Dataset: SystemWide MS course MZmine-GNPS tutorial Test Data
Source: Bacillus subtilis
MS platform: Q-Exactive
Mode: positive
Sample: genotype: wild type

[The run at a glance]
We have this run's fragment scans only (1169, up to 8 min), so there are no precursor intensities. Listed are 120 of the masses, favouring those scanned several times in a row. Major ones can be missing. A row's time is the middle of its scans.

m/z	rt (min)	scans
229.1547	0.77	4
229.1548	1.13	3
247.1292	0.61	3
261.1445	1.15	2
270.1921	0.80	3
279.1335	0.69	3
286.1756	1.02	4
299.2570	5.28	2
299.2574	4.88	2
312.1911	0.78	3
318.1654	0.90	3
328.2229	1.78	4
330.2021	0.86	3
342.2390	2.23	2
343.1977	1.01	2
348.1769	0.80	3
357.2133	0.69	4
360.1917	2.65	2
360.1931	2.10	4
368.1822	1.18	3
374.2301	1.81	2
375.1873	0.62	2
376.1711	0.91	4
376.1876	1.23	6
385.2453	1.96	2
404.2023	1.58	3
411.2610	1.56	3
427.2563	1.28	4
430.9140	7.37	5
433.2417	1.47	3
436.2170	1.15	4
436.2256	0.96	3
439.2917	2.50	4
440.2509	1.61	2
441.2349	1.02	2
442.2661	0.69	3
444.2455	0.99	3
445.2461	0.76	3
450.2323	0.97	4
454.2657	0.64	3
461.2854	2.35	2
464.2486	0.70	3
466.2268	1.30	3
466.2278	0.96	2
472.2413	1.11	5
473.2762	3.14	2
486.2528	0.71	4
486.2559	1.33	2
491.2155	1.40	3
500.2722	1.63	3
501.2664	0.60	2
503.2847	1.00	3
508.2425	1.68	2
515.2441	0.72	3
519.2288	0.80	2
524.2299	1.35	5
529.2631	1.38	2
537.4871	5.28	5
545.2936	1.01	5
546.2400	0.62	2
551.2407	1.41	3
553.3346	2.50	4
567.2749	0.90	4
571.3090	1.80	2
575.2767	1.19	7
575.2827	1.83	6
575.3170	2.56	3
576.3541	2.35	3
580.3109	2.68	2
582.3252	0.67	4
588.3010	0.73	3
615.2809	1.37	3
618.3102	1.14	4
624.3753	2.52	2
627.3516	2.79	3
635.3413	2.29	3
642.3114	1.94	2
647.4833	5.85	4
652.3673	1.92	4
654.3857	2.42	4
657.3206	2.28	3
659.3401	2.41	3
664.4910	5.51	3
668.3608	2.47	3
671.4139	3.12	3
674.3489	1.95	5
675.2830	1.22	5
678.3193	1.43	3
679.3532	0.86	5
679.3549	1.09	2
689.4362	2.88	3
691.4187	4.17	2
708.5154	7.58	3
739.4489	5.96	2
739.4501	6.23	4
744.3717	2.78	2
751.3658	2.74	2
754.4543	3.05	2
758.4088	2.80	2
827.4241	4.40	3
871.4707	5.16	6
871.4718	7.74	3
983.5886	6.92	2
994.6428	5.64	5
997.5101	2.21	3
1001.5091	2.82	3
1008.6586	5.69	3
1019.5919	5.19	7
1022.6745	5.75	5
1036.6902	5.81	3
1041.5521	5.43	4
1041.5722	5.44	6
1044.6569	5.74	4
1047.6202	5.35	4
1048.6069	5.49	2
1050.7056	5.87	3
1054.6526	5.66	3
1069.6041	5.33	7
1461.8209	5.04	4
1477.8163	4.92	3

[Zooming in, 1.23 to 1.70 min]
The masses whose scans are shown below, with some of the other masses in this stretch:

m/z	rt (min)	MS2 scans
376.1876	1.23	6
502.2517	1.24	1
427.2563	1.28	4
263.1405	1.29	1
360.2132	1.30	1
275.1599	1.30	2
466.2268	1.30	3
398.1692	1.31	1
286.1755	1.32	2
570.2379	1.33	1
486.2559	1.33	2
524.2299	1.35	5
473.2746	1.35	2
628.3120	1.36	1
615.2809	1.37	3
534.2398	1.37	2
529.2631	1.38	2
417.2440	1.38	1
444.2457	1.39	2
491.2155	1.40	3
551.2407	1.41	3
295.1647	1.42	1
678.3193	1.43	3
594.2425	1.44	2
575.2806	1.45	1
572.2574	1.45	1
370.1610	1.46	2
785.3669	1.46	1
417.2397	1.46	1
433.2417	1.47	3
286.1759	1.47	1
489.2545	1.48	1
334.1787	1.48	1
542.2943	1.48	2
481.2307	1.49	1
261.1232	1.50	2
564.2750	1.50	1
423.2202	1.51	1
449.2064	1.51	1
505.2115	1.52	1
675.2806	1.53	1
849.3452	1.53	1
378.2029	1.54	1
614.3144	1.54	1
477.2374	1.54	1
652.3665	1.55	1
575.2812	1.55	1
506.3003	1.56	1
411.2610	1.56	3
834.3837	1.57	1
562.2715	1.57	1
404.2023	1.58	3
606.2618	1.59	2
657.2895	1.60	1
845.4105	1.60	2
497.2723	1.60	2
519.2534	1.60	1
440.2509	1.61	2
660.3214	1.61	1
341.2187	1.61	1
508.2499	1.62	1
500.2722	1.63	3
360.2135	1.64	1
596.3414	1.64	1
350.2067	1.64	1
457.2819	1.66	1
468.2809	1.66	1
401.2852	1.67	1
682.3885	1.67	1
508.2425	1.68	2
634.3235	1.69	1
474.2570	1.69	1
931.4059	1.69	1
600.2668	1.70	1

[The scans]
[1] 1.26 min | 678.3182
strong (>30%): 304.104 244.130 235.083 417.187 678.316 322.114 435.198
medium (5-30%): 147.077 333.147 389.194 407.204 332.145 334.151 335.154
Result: Ion formula probably C29H44N9O10+. Class: Polypeptides.
Fragment ions: m/z 678.316 C29H44N9O10+ precursor; m/z 407.204 C18H27N6O5+; m/z 389.194 C18H25N6O4+; m/z 244.130 C10H18N3O4+; m/z 235.083 C10H11N4O3+; m/z 147.077 C5H11N2O3+

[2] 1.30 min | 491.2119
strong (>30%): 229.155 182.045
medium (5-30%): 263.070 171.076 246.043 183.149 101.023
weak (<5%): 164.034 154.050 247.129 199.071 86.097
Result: Ion formula C21H32N4NaO8+; adduct and structure open. Another ion of the same compound would help confirm this.
Fragment ions: m/z 263.070 C17H11O3+; m/z 229.155 C11H21N2O3+; m/z 183.149 C10H19N2O+; m/z 182.045 C8H8NO4+; m/z 171.076 C7H11N2O3+; m/z 164.034 C8H6NO3+; m/z 101.023 C4H5O3+

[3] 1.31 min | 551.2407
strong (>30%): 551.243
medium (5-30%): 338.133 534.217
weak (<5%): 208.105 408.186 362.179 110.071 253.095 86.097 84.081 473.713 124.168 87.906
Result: Fragments with one fitting formula: 110.071 C5H8N3+, 86.097 C5H12N+, 84.081 C5H10N+.

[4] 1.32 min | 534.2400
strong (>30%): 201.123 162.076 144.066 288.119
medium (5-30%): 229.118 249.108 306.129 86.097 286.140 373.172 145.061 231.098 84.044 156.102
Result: Likely formula C21H35N5O11 ([M+H]+, ion C21H36N5O11+). Class: Polypeptides.
Fragment ions: m/z 373.172 C15H25N4O7+; m/z 306.129 C11H20N3O7+; m/z 288.119 C11H18N3O6+; m/z 286.140 C12H20N3O5+; m/z 249.108 C9H17N2O6+; m/z 231.098 C9H15N2O5+; m/z 229.118 C10H17N2O4+; m/z 201.123 C9H17N2O3+; m/z 162.076 C6H12NO4+; m/z 156.102 C8H14NO2+; m/z 145.061 C5H9N2O3+; m/z 144.066 C6H10NO3+; m/z 86.097 C5H12N+; m/z 84.044 C4H6NO+

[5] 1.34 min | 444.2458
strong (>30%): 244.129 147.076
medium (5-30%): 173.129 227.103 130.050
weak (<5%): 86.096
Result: Likely formula C19H33N5O7 ([M+H]+, ion C19H34N5O7+).
Fragment ions: m/z 244.129 C10H18N3O4+; m/z 227.103 C10H15N2O4+; m/z 173.129 C8H17N2O2+; m/z 147.076 C5H11N2O3+; m/z 130.050 C5H8NO3+; m/z 86.096 C5H12N+
Chance of each structure for C19H33N5O7 [M+H]+: CCC(C)C(NC(=O)C(N)CO)C(=O)N1CCCC1C(=O)NC(CCC(N)=O)C(=O)O (in silico), p=0.13; CC(C)CC(NC(=O)C(N)CO)C(=O)N1CCCC1C(=O)NC(CCC(N)=O)C(=O)O (in silico), p=0.06; none of these, p=0.81

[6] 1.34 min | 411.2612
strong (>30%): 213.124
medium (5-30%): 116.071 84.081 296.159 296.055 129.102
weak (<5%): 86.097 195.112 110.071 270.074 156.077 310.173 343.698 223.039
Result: Tentatively CC(C)C(N)C(=O)NC(C(=O)N1CCCC1C(=O)N1CCCC1C(=O)O)C(C)C or a related isomer (C20H34N4O5, [M+H]+).
Fragment ions: m/z 213.124 C10H17N2O3+; m/z 195.112 C10H15N2O2+; m/z 129.102 C6H13N2O+; m/z 116.071 C5H10NO2+; m/z 110.071 C5H8N3+; m/z 86.097 C5H12N+; m/z 84.081 C5H10N+

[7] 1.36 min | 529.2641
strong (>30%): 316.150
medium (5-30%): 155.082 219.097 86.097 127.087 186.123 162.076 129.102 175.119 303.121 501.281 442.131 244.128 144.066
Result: Fragments with one fitting formula: 162.076 C6H12NO4+, 155.082 C7H11N2O2+, 144.066 C6H10NO3+, 129.102 C6H13N2O+, 127.087 C6H11N2O+, 86.097 C5H12N+.

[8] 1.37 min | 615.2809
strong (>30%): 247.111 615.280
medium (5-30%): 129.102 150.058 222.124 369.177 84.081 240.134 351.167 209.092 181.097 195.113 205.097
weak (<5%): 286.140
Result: Likely formula C26H42N6O9S ([M+H]+, ion C26H43N6O9S+). Class: Polypeptides.
Fragment ions: m/z 615.280 C26H43N6O9S+ precursor; m/z 369.177 C16H25N4O6+; m/z 351.167 C16H23N4O5+; m/z 286.140 C12H20N3O5+; m/z 240.134 C11H18N3O3+; m/z 222.124 C11H16N3O2+; m/z 209.092 C10H13N2O3+; m/z 205.097 C11H13N2O2+; m/z 195.113 C10H15N2O2+; m/z 181.097 C9H13N2O2+; m/z 150.058 C5H12NO2S+; m/z 129.102 C6H13N2O+; m/z 84.081 C5H10N+
Chance of each structure for C26H42N6O9S [M+H]+: CSCCC(NC(=O)C1CCCN1C(=O)C(CCC(=O)O)NC(=O)C(CCCCN)NC(=O)C1CCC(=O)N1)C(=O)O (in silico), p=0.23; none of these, p=0.77

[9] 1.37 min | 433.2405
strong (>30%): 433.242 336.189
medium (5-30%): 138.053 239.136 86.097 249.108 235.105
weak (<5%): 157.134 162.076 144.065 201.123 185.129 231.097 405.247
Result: Likely formula C20H34N4O5 ([M+Na]+, ion C20H34N4NaO5+). This scan alone may not settle the call.
Fragment ions: m/z 433.242 C20H34N4NaO5+ precursor; m/z 336.189 C15H27N3NaO4+ (C5H7NO lost); m/z 249.108 C10H16N3NaO3+•; m/z 239.136 C10H20N2NaO3+; m/z 235.105 C10H16N2NaO3+; m/z 231.097 C9H15N2O5+; m/z 201.123 C9H17N2O3+; m/z 185.129 C9H17N2O2+; m/z 162.076 C6H12NO4+; m/z 157.134 C8H17N2O+; m/z 144.065 C6H10NO3+; m/z 138.053 C5H9NNaO2+; m/z 86.097 C5H12N+
Chance of each structure for C20H34N4O5 [M+Na]+: CC(C)C(N)C(=O)NC(C(=O)N1CCCC1C(=O)N1CCCC1C(=O)O)C(C)C, p=0.46; none of these, p=0.54

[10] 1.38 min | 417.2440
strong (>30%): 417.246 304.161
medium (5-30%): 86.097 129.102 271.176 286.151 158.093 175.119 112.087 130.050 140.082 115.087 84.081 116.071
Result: Fragments with one fitting formula: 158.093 C6H12N3O2+, 140.082 C6H10N3O+, 130.050 C5H8NO3+, 129.102 C6H13N2O+, 116.071 C5H10NO2+, 115.087 C5H11N2O+, 112.087 C5H10N3+, 86.097 C5H12N+, 84.081 C5H10N+. Formula candidates: C17H33N6O6+, score 0.33. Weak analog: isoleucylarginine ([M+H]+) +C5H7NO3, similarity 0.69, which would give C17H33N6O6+.

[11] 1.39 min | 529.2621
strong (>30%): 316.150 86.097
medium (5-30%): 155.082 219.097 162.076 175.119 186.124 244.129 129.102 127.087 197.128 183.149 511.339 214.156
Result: Fragments with one fitting formula: 162.076 C6H12NO4+, 155.082 C7H11N2O2+, 129.102 C6H13N2O+, 127.087 C6H11N2O+, 86.097 C5H12N+.

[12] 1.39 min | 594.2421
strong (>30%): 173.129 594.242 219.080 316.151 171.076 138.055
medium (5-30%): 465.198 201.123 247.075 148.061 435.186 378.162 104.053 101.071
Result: Likely formula C23H39N5O11S ([M+H]+, ion C23H40N5O11S+).
Fragment ions: m/z 594.242 C23H40N5O11S+ precursor; m/z 465.198 C21H29N4O8+; m/z 378.162 C13H24N5O8+; m/z 316.151 C13H22N3O6+; m/z 201.123 C9H17N2O3+; m/z 173.129 C8H17N2O2+; m/z 171.076 C7H11N2O3+; m/z 148.061 C5H10NO4+; m/z 138.055 C7H8NO2+; m/z 104.053 C4H10NS+; m/z 101.071 C4H9N2O+

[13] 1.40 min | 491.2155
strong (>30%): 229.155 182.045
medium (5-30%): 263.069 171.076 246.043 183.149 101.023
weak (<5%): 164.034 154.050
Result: Ion formula C20H35N4O8S+; adduct and structure open. Class: Polypeptides.
Fragment ions: m/z 246.043 C9H12NO5S+; m/z 229.155 C11H21N2O3+; m/z 183.149 C10H19N2O+; m/z 182.045 C8H8NO4+; m/z 171.076 C7H11N2O3+; m/z 101.023 C4H5O3+

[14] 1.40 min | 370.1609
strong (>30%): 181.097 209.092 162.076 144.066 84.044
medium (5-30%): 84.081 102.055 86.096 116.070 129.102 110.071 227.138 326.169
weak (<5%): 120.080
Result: Ion formula C16H24N3O7+; adduct and structure open.
Fragment ions: m/z 227.138 C11H19N2O3+; m/z 209.092 C10H13N2O3+; m/z 181.097 C9H13N2O2+; m/z 162.076 C6H12NO4+; m/z 144.066 C6H10NO3+; m/z 129.102 C6H13N2O+; m/z 120.080 C8H10N+; m/z 116.070 C5H10NO2+; m/z 110.071 C5H8N3+; m/z 102.055 C4H8NO2+; m/z 86.096 C5H12N+; m/z 84.081 C5H10N+; m/z 84.044 C4H6NO+

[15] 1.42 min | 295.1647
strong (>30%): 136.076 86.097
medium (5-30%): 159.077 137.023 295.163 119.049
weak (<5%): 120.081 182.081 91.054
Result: Likely Ile-Tyr, CCC(C)C(N)C(=O)NC(Cc1ccc(O)cc1)C(=O)O or a close isomer (C15H22N2O4, [M+H]+). Class: Carboxylic acids and derivatives.
Fragment ions: m/z 295.163 C15H23N2O4+ precursor; m/z 182.081 C9H12NO3+; m/z 159.077 C6H11N2O3+; m/z 137.023 C7H5O3+; m/z 136.076 C8H10NO+; m/z 120.081 C8H10N+; m/z 119.049 C8H7O+; m/z 86.097 C5H12N+

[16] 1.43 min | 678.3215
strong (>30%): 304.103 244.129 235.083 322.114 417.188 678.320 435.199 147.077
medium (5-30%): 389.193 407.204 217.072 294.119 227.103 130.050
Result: Ion formula probably C29H44N9O10+.
Fragment ions: m/z 678.320 C29H44N9O10+ precursor; m/z 244.129 C10H18N3O4+; m/z 235.083 C10H11N4O3+; m/z 227.103 C10H15N2O4+; m/z 217.072 C10H9N4O2+; m/z 147.077 C5H11N2O3+; m/z 130.050 C5H8NO3+

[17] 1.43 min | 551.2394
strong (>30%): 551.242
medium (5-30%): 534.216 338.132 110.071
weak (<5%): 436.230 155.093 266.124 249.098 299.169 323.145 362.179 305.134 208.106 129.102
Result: Fragments with one fitting formula: 155.093 C6H11N4O+, 129.102 C6H13N2O+, 110.071 C5H8N3+.

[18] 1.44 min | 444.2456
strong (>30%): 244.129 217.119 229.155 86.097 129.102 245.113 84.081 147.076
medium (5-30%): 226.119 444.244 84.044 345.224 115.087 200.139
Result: Ion formula probably C19H34N5O7+.
Fragment ions: m/z 444.244 C19H34N5O7+ precursor; m/z 245.113 C10H17N2O5+; m/z 244.129 C10H18N3O4+; m/z 229.155 C11H21N2O3+; m/z 226.119 C10H16N3O3+; m/z 217.119 C9H17N2O4+; m/z 200.139 C9H18N3O2+; m/z 147.076 C5H11N2O3+; m/z 129.102 C6H13N2O+; m/z 115.087 C5H11N2O+; m/z 86.097 C5H12N+; m/z 84.081 C5H10N+; m/z 84.044 C4H6NO+

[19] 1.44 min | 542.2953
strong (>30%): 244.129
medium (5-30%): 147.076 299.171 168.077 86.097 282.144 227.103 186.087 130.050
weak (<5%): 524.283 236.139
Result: Likely formula C23H39N7O8 ([M+H]+, ion C23H40N7O8+). Class: Polypeptides.
Fragment ions: m/z 524.283 C23H38N7O7+ (H2O lost); m/z 282.144 C13H20N3O4+; m/z 244.129 C10H18N3O4+; m/z 227.103 C10H15N2O4+; m/z 186.087 C7H12N3O3+; m/z 168.077 C7H10N3O2+; m/z 147.076 C5H11N2O3+; m/z 130.050 C5H8NO3+; m/z 86.097 C5H12N+
Chance of each structure for C23H39N7O8 [M+H]+: CC(C)CC(NC(=O)CNC(=O)C(N)CCC(N)=O)C(=O)N1CCCC1C(=O)NC(CCC(N)=O)C(=O)O (in silico), p=0.10; CCC(C)C(NC(=O)CNC(=O)C(N)CCC(N)=O)C(=O)N1CCCC1C(=O)NC(CCC(N)=O)C(=O)O (in silico), p=0.03; none of these, p=0.87

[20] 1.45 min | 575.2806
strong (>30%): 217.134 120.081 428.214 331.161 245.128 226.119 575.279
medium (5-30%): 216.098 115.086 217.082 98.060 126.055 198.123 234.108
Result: Fragments with one fitting formula: 126.055 C6H8NO2+, 120.081 C8H10N+, 115.086 C5H11N2O+, 98.060 C5H8NO+. Formula candidates: C27H39N6O8+, score 0.10.

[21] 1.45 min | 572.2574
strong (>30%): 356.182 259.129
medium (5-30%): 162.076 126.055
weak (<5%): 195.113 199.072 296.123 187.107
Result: Fragments with one fitting formula: 162.076 C6H12NO4+, 126.055 C6H8NO2+.

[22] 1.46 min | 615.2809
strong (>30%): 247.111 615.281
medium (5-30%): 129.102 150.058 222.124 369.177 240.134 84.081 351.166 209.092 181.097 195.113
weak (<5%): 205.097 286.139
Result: Likely formula C26H42N6O9S ([M+H]+, ion C26H43N6O9S+). Class: Polypeptides.
Fragment ions: m/z 615.281 C26H43N6O9S+ precursor; m/z 369.177 C16H25N4O6+; m/z 351.166 C16H23N4O5+; m/z 286.139 C12H20N3O5+; m/z 240.134 C11H18N3O3+; m/z 222.124 C11H16N3O2+; m/z 209.092 C10H13N2O3+; m/z 205.097 C11H13N2O2+; m/z 195.113 C10H15N2O2+; m/z 181.097 C9H13N2O2+; m/z 150.058 C5H12NO2S+; m/z 129.102 C6H13N2O+; m/z 84.081 C5H10N+
Chance of each structure for C26H42N6O9S [M+H]+: CSCCC(NC(=O)C1CCCN1C(=O)C(CCC(=O)O)NC(=O)C(CCCCN)NC(=O)C1CCC(=O)N1)C(=O)O (in silico), p=0.23; none of these, p=0.77

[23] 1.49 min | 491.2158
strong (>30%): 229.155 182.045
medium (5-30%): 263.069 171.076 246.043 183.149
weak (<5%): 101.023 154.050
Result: Ion formula C20H35N4O8S+; adduct and structure open. Class: Polypeptides.
Fragment ions: m/z 263.069 C9H15N2O5S+; m/z 246.043 C9H12NO5S+; m/z 229.155 C11H21N2O3+; m/z 183.149 C10H19N2O+; m/z 182.045 C8H8NO4+; m/z 171.076 C7H11N2O3+; m/z 101.023 C4H5O3+

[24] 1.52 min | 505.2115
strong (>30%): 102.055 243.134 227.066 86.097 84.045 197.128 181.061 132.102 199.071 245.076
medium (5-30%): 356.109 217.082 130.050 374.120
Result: Likely formula C20H32N4O11 ([M+H]+, ion C20H33N4O11+). Class: Polypeptides.
Fragment ions: m/z 374.120 C14H20N3O9+; m/z 356.109 C14H18N3O8+; m/z 245.076 C9H13N2O6+; m/z 243.134 C11H19N2O4+; m/z 227.066 C9H11N2O5+; m/z 217.082 C8H13N2O5+; m/z 199.071 C8H11N2O4+; m/z 197.128 C10H17N2O2+; m/z 181.061 C8H9N2O3+; m/z 132.102 C6H14NO2+; m/z 130.050 C5H8NO3+; m/z 102.055 C4H8NO2+; m/z 86.097 C5H12N+; m/z 84.045 C4H6NO+

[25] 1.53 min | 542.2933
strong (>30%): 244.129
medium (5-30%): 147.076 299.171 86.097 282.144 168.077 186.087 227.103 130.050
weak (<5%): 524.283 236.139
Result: Likely formula C23H39N7O8 ([M+H]+, ion C23H40N7O8+). Class: Polypeptides.
Fragment ions: m/z 524.283 C23H38N7O7+ (H2O lost); m/z 282.144 C13H20N3O4+; m/z 244.129 C10H18N3O4+; m/z 236.139 C12H18N3O2+; m/z 227.103 C10H15N2O4+; m/z 186.087 C7H12N3O3+; m/z 168.077 C7H10N3O2+; m/z 147.076 C5H11N2O3+; m/z 130.050 C5H8NO3+; m/z 86.097 C5H12N+
Chance of each structure for C23H39N7O8 [M+H]+: CC(C)CC(NC(=O)CNC(=O)C(N)CCC(N)=O)C(=O)N1CCCC1C(=O)NC(CCC(N)=O)C(=O)O (in silico), p=0.10; CCC(C)C(NC(=O)CNC(=O)C(N)CCC(N)=O)C(=O)N1CCCC1C(=O)NC(CCC(N)=O)C(=O)O (in silico), p=0.03; none of these, p=0.87

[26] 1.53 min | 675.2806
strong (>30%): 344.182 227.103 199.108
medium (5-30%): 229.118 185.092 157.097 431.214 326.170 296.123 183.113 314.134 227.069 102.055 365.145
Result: Likely formula C27H42N6O14 ([M+H]+, ion C27H43N6O14+). Class: Polypeptides.
Fragment ions: m/z 431.214 C18H31N4O8+; m/z 344.182 C15H26N3O6+; m/z 326.170 C13H22N6O4+•; m/z 314.134 C13H20N3O6+; m/z 296.123 C13H18N3O5+; m/z 229.118 C10H17N2O4+; m/z 227.103 C10H15N2O4+; m/z 227.069 C12H9N3O2+•; m/z 199.108 C9H15N2O3+; m/z 185.092 C8H13N2O3+; m/z 183.113 C9H15N2O2+; m/z 157.097 C7H13N2O2+; m/z 102.055 C4H8NO2+

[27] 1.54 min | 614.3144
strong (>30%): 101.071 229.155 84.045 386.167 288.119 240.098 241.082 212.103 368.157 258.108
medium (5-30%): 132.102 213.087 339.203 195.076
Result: Likely formula C26H43N7O10 ([M+H]+, ion C26H44N7O10+). Class: Polypeptides.
Fragment ions: m/z 386.167 C15H24N5O7+; m/z 368.157 C15H22N5O6+; m/z 288.119 C11H18N3O6+; m/z 258.108 C10H16N3O5+; m/z 241.082 C10H13N2O5+; m/z 240.098 C10H14N3O4+; m/z 229.155 C11H21N2O3+; m/z 213.087 C9H13N2O4+; m/z 212.103 C9H14N3O3+; m/z 195.076 C9H11N2O3+; m/z 132.102 C6H14NO2+; m/z 101.071 C4H9N2O+; m/z 84.045 C4H6NO+

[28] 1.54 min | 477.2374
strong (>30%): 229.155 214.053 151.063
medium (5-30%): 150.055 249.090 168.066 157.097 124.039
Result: Ion formula C20H37N4O7S+; adduct and structure open. Class: Polypeptides.
Fragment ions: m/z 229.155 C11H21N2O3+; m/z 214.053 C9H12NO3S+; m/z 168.066 C8H10NO3+; m/z 157.097 C7H13N2O2+; m/z 151.063 C8H9NO2+•; m/z 150.055 C8H8NO2+; m/z 124.039 C6H6NO2+

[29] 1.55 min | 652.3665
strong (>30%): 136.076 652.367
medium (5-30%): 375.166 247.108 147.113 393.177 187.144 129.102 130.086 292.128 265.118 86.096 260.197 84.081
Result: Ion formula probably C30H50N7O9+. This spectrum alone may not be enough to confirm it.
Fragment ions: m/z 652.367 C30H50N7O9+ precursor; m/z 393.177 C18H25N4O6+; m/z 292.128 C14H18N3O4+; m/z 265.118 C13H17N2O4+; m/z 260.197 C12H26N3O3+; m/z 247.108 C13H15N2O3+; m/z 187.144 C9H19N2O2+; m/z 147.113 C6H15N2O2+; m/z 136.076 C8H10NO+; m/z 130.086 C6H12NO2+; m/z 129.102 C6H13N2O+; m/z 86.096 C5H12N+; m/z 84.081 C5H10N+

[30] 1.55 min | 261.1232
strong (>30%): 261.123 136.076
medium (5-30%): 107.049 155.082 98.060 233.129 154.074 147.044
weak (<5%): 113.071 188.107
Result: cyclo(tyrosyl-prolyl), C14H16N2O3, [M+H]+, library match (level 2). SMILES O=C1C(Cc2ccc(O)cc2)N=C(O)C2CCCN12. Class: Organic acids and derivatives > Carboxylic acids and derivatives.
Fragment ions: m/z 261.123 C14H17N2O3+ precursor; m/z 233.129 C13H17N2O2+ (CO lost); m/z 188.107 C12H14NO+ (C2H3NO2 lost); m/z 155.082 C7H11N2O2+ (*C1N=C(O)C2CCCN2C1=O); m/z 147.044 C9H7O2+; m/z 136.076 C8H10NO+ tyrosine immonium; m/z 113.071 C5H9N2O+; m/z 107.049 C7H7O+ hydroxybenzyl; m/z 98.060 C5H8NO+

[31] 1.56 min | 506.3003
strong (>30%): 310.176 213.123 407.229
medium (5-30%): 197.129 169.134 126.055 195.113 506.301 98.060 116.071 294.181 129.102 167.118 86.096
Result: Fragments with one fitting formula: 169.134 C9H17N2O+, 167.118 C9H15N2O+, 129.102 C6H13N2O+, 126.055 C6H8NO2+, 116.071 C5H10NO2+, 98.060 C5H8NO+, 86.096 C5H12N+.

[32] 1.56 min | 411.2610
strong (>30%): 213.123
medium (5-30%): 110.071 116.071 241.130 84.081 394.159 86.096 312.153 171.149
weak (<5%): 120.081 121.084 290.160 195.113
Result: Likely formula C20H34N4O5 ([M+H]+, ion C20H35N4O5+). Class: Polypeptides.
Fragment ions: m/z 241.130 C10H17N4O3+; m/z 213.123 C10H17N2O3+; m/z 195.113 C10H15N2O2+; m/z 171.149 C9H19N2O+; m/z 120.081 C8H10N+; m/z 116.071 C5H10NO2+; m/z 110.071 C5H8N3+; m/z 86.096 C5H12N+; m/z 84.081 C5H10N+
Chance of each structure for C20H34N4O5 [M+H]+: CC(C)C(N)C(=O)NC(C(=O)N1CCCC1C(=O)N1CCCC1C(=O)O)C(C)C, p=0.48; none of these, p=0.52

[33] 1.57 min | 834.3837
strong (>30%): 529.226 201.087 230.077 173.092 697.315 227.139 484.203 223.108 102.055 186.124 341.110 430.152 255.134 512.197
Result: Fragments with one fitting formula: 173.092 C7H13N2O3+, 102.055 C4H8NO2+.

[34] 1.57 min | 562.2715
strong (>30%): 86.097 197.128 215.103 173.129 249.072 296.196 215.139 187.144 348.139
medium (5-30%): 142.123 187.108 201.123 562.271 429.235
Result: Likely formula C23H39N5O11 ([M+H]+, ion C23H40N5O11+).
Fragment ions: m/z 562.271 C23H40N5O11+ precursor; m/z 429.235 C19H33N4O7+; m/z 348.139 C13H22N3O8+; m/z 296.196 C15H26N3O3+; m/z 249.072 C8H13N2O7+; m/z 215.139 C10H19N2O3+; m/z 215.103 C9H15N2O4+; m/z 201.123 C9H17N2O3+; m/z 197.128 C10H17N2O2+; m/z 187.144 C9H19N2O2+; m/z 187.108 C8H15N2O3+; m/z 173.129 C8H17N2O2+; m/z 142.123 C8H16NO+; m/z 86.097 C5H12N+

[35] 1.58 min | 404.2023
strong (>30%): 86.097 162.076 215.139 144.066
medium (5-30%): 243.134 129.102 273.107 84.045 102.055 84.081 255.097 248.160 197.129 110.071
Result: Likely formula C17H29N3O8 ([M+H]+, ion C17H30N3O8+).
Fragment ions: m/z 255.097 C11H15N2O5+; m/z 248.160 C10H22N3O4+; m/z 243.134 C11H19N2O4+; m/z 215.139 C10H19N2O3+; m/z 197.129 C10H17N2O2+; m/z 162.076 C6H12NO4+; m/z 144.066 C6H10NO3+; m/z 129.102 C6H13N2O+; m/z 110.071 C5H8N3+; m/z 102.055 C4H8NO2+; m/z 86.097 C5H12N+; m/z 84.081 C5H10N+; m/z 84.045 C4H6NO+

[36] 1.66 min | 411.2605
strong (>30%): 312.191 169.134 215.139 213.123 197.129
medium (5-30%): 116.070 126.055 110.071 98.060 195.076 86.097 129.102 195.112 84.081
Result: Likely formula C20H34N4O5 ([M+H]+, ion C20H35N4O5+).
Fragment ions: m/z 312.191 C15H26N3O4+ (C5H9NO lost); m/z 215.139 C10H19N2O3+; m/z 213.123 C10H17N2O3+; m/z 197.129 C10H17N2O2+; m/z 195.112 C10H15N2O2+; m/z 195.076 C9H11N2O3+; m/z 169.134 C9H17N2O+; m/z 129.102 C6H13N2O+; m/z 126.055 C6H8NO2+; m/z 116.070 C5H10NO2+; m/z 110.071 C5H8N3+; m/z 98.060 C5H8NO+; m/z 86.097 C5H12N+; m/z 84.081 C5H10N+
Chance of each structure for C20H34N4O5 [M+H]+: CC(C)C(N)C(=O)NC(C(=O)N1CCCC1C(=O)N1CCCC1C(=O)O)C(C)C, p=0.28; CC(C)C(N)C(=O)N1CCCC1C(=O)OC(=O)C1CCCN1C(=O)C(N)C(C)C, p=0.05; Pro-Val-Val-Pro, CC(C)C(NC(=O)C1CCCN1)C(=O)NC(C(=O)N1CCCC1C(=O)O)C(C)C, p=0.03; none of these, p=0.64

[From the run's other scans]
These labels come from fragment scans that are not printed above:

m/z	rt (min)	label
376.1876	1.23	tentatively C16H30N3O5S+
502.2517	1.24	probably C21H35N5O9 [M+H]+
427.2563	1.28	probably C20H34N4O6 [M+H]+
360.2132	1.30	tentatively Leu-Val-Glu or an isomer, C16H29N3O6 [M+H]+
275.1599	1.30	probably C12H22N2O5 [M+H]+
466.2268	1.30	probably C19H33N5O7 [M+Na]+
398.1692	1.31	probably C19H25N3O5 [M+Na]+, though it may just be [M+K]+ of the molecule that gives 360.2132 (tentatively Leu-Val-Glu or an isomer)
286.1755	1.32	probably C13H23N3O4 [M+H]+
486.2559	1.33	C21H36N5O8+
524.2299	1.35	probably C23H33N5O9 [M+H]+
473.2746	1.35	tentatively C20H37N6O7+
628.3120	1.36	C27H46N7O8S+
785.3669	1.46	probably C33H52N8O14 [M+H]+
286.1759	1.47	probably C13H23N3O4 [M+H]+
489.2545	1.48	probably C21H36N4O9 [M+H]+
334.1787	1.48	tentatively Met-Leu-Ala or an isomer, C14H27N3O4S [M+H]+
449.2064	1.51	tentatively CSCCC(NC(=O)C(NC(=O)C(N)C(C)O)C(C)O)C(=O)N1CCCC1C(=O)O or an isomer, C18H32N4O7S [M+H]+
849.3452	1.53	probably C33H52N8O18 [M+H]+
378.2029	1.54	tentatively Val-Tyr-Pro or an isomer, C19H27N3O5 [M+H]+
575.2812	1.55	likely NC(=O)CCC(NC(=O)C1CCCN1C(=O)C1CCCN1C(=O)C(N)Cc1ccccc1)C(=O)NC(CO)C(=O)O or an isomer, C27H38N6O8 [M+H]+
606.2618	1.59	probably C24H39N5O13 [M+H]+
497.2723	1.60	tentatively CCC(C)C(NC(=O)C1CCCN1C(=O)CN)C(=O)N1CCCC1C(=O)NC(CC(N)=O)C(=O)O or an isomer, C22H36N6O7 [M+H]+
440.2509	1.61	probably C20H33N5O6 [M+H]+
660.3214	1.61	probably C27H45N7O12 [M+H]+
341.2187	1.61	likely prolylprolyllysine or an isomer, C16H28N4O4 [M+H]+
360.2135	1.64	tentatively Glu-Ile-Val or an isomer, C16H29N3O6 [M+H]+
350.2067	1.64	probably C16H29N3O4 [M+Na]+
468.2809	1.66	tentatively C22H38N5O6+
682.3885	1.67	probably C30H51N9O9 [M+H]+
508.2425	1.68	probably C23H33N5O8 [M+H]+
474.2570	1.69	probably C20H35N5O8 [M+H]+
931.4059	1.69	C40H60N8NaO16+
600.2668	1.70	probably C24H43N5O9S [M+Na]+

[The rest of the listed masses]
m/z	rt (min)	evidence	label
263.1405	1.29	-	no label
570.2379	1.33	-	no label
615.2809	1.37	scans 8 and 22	probably C26H42N6O9S [M+H]+
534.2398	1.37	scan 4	probably C21H35N5O11 [M+H]+
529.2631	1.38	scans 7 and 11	no label
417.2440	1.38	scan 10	no label
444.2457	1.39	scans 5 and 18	probably C19H33N5O7 [M+H]+
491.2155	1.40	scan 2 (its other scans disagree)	probably C21H32N4NaO8+
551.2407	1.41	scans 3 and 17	no label
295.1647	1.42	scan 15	likely Ile-Tyr or an isomer, C15H22N2O4 [M+H]+
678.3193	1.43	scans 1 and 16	tentatively C29H44N9O10+
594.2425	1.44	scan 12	probably C23H39N5O11S [M+H]+
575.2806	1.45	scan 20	no label
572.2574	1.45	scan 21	no label
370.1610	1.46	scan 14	C16H24N3O7+
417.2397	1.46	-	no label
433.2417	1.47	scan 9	probably C20H34N4O5 [M+Na]+
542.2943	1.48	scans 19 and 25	probably C23H39N7O8 [M+H]+
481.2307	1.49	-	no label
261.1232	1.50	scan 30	putatively cyclo(tyrosyl-prolyl), C14H16N2O3 [M+H]+
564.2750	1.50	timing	probably [M+Na]+ of the molecule that gives 542.2943 (C23H39N7O8)
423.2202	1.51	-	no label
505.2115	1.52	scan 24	probably C20H32N4O11 [M+H]+
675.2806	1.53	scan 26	probably C27H42N6O14 [M+H]+
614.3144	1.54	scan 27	probably C26H43N7O10 [M+H]+
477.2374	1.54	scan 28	C20H37N4O7S+
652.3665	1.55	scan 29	tentatively C30H50N7O9+
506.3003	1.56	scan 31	no label
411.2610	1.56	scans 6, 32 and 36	tentatively CC(C)C(N)C(=O)NC(C(=O)N1CCCC1C(=O)N1CCCC1C(=O)O)C(C)C or an isomer, C20H34N4O5 [M+H]+
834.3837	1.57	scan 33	no label
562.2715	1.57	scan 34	probably C23H39N5O11 [M+H]+
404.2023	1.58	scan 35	probably C17H29N3O8 [M+H]+
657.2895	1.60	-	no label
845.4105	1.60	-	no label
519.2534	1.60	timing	probably [M+Na]+ of the molecule that gives 497.2723 (C22H36N6O7)
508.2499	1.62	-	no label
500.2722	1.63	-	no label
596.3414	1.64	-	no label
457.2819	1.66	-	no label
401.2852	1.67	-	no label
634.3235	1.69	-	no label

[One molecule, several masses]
- At 1.48 min, 2 masses probably come from one molecule, C23H39N7O8: 542.2943 [M+H]+ and 564.2750 [M+Na]+.
- At 1.60 min, 2 masses probably come from one molecule, tentatively CCC(C)C(NC(=O)C1CCCN1C(=O)CN)C(=O)N1CCCC1C(=O)NC(CC(N)=O)C(=O)O or an isomer (C22H36N6O7): 497.2723 [M+H]+ and 519.2534 [M+Na]+.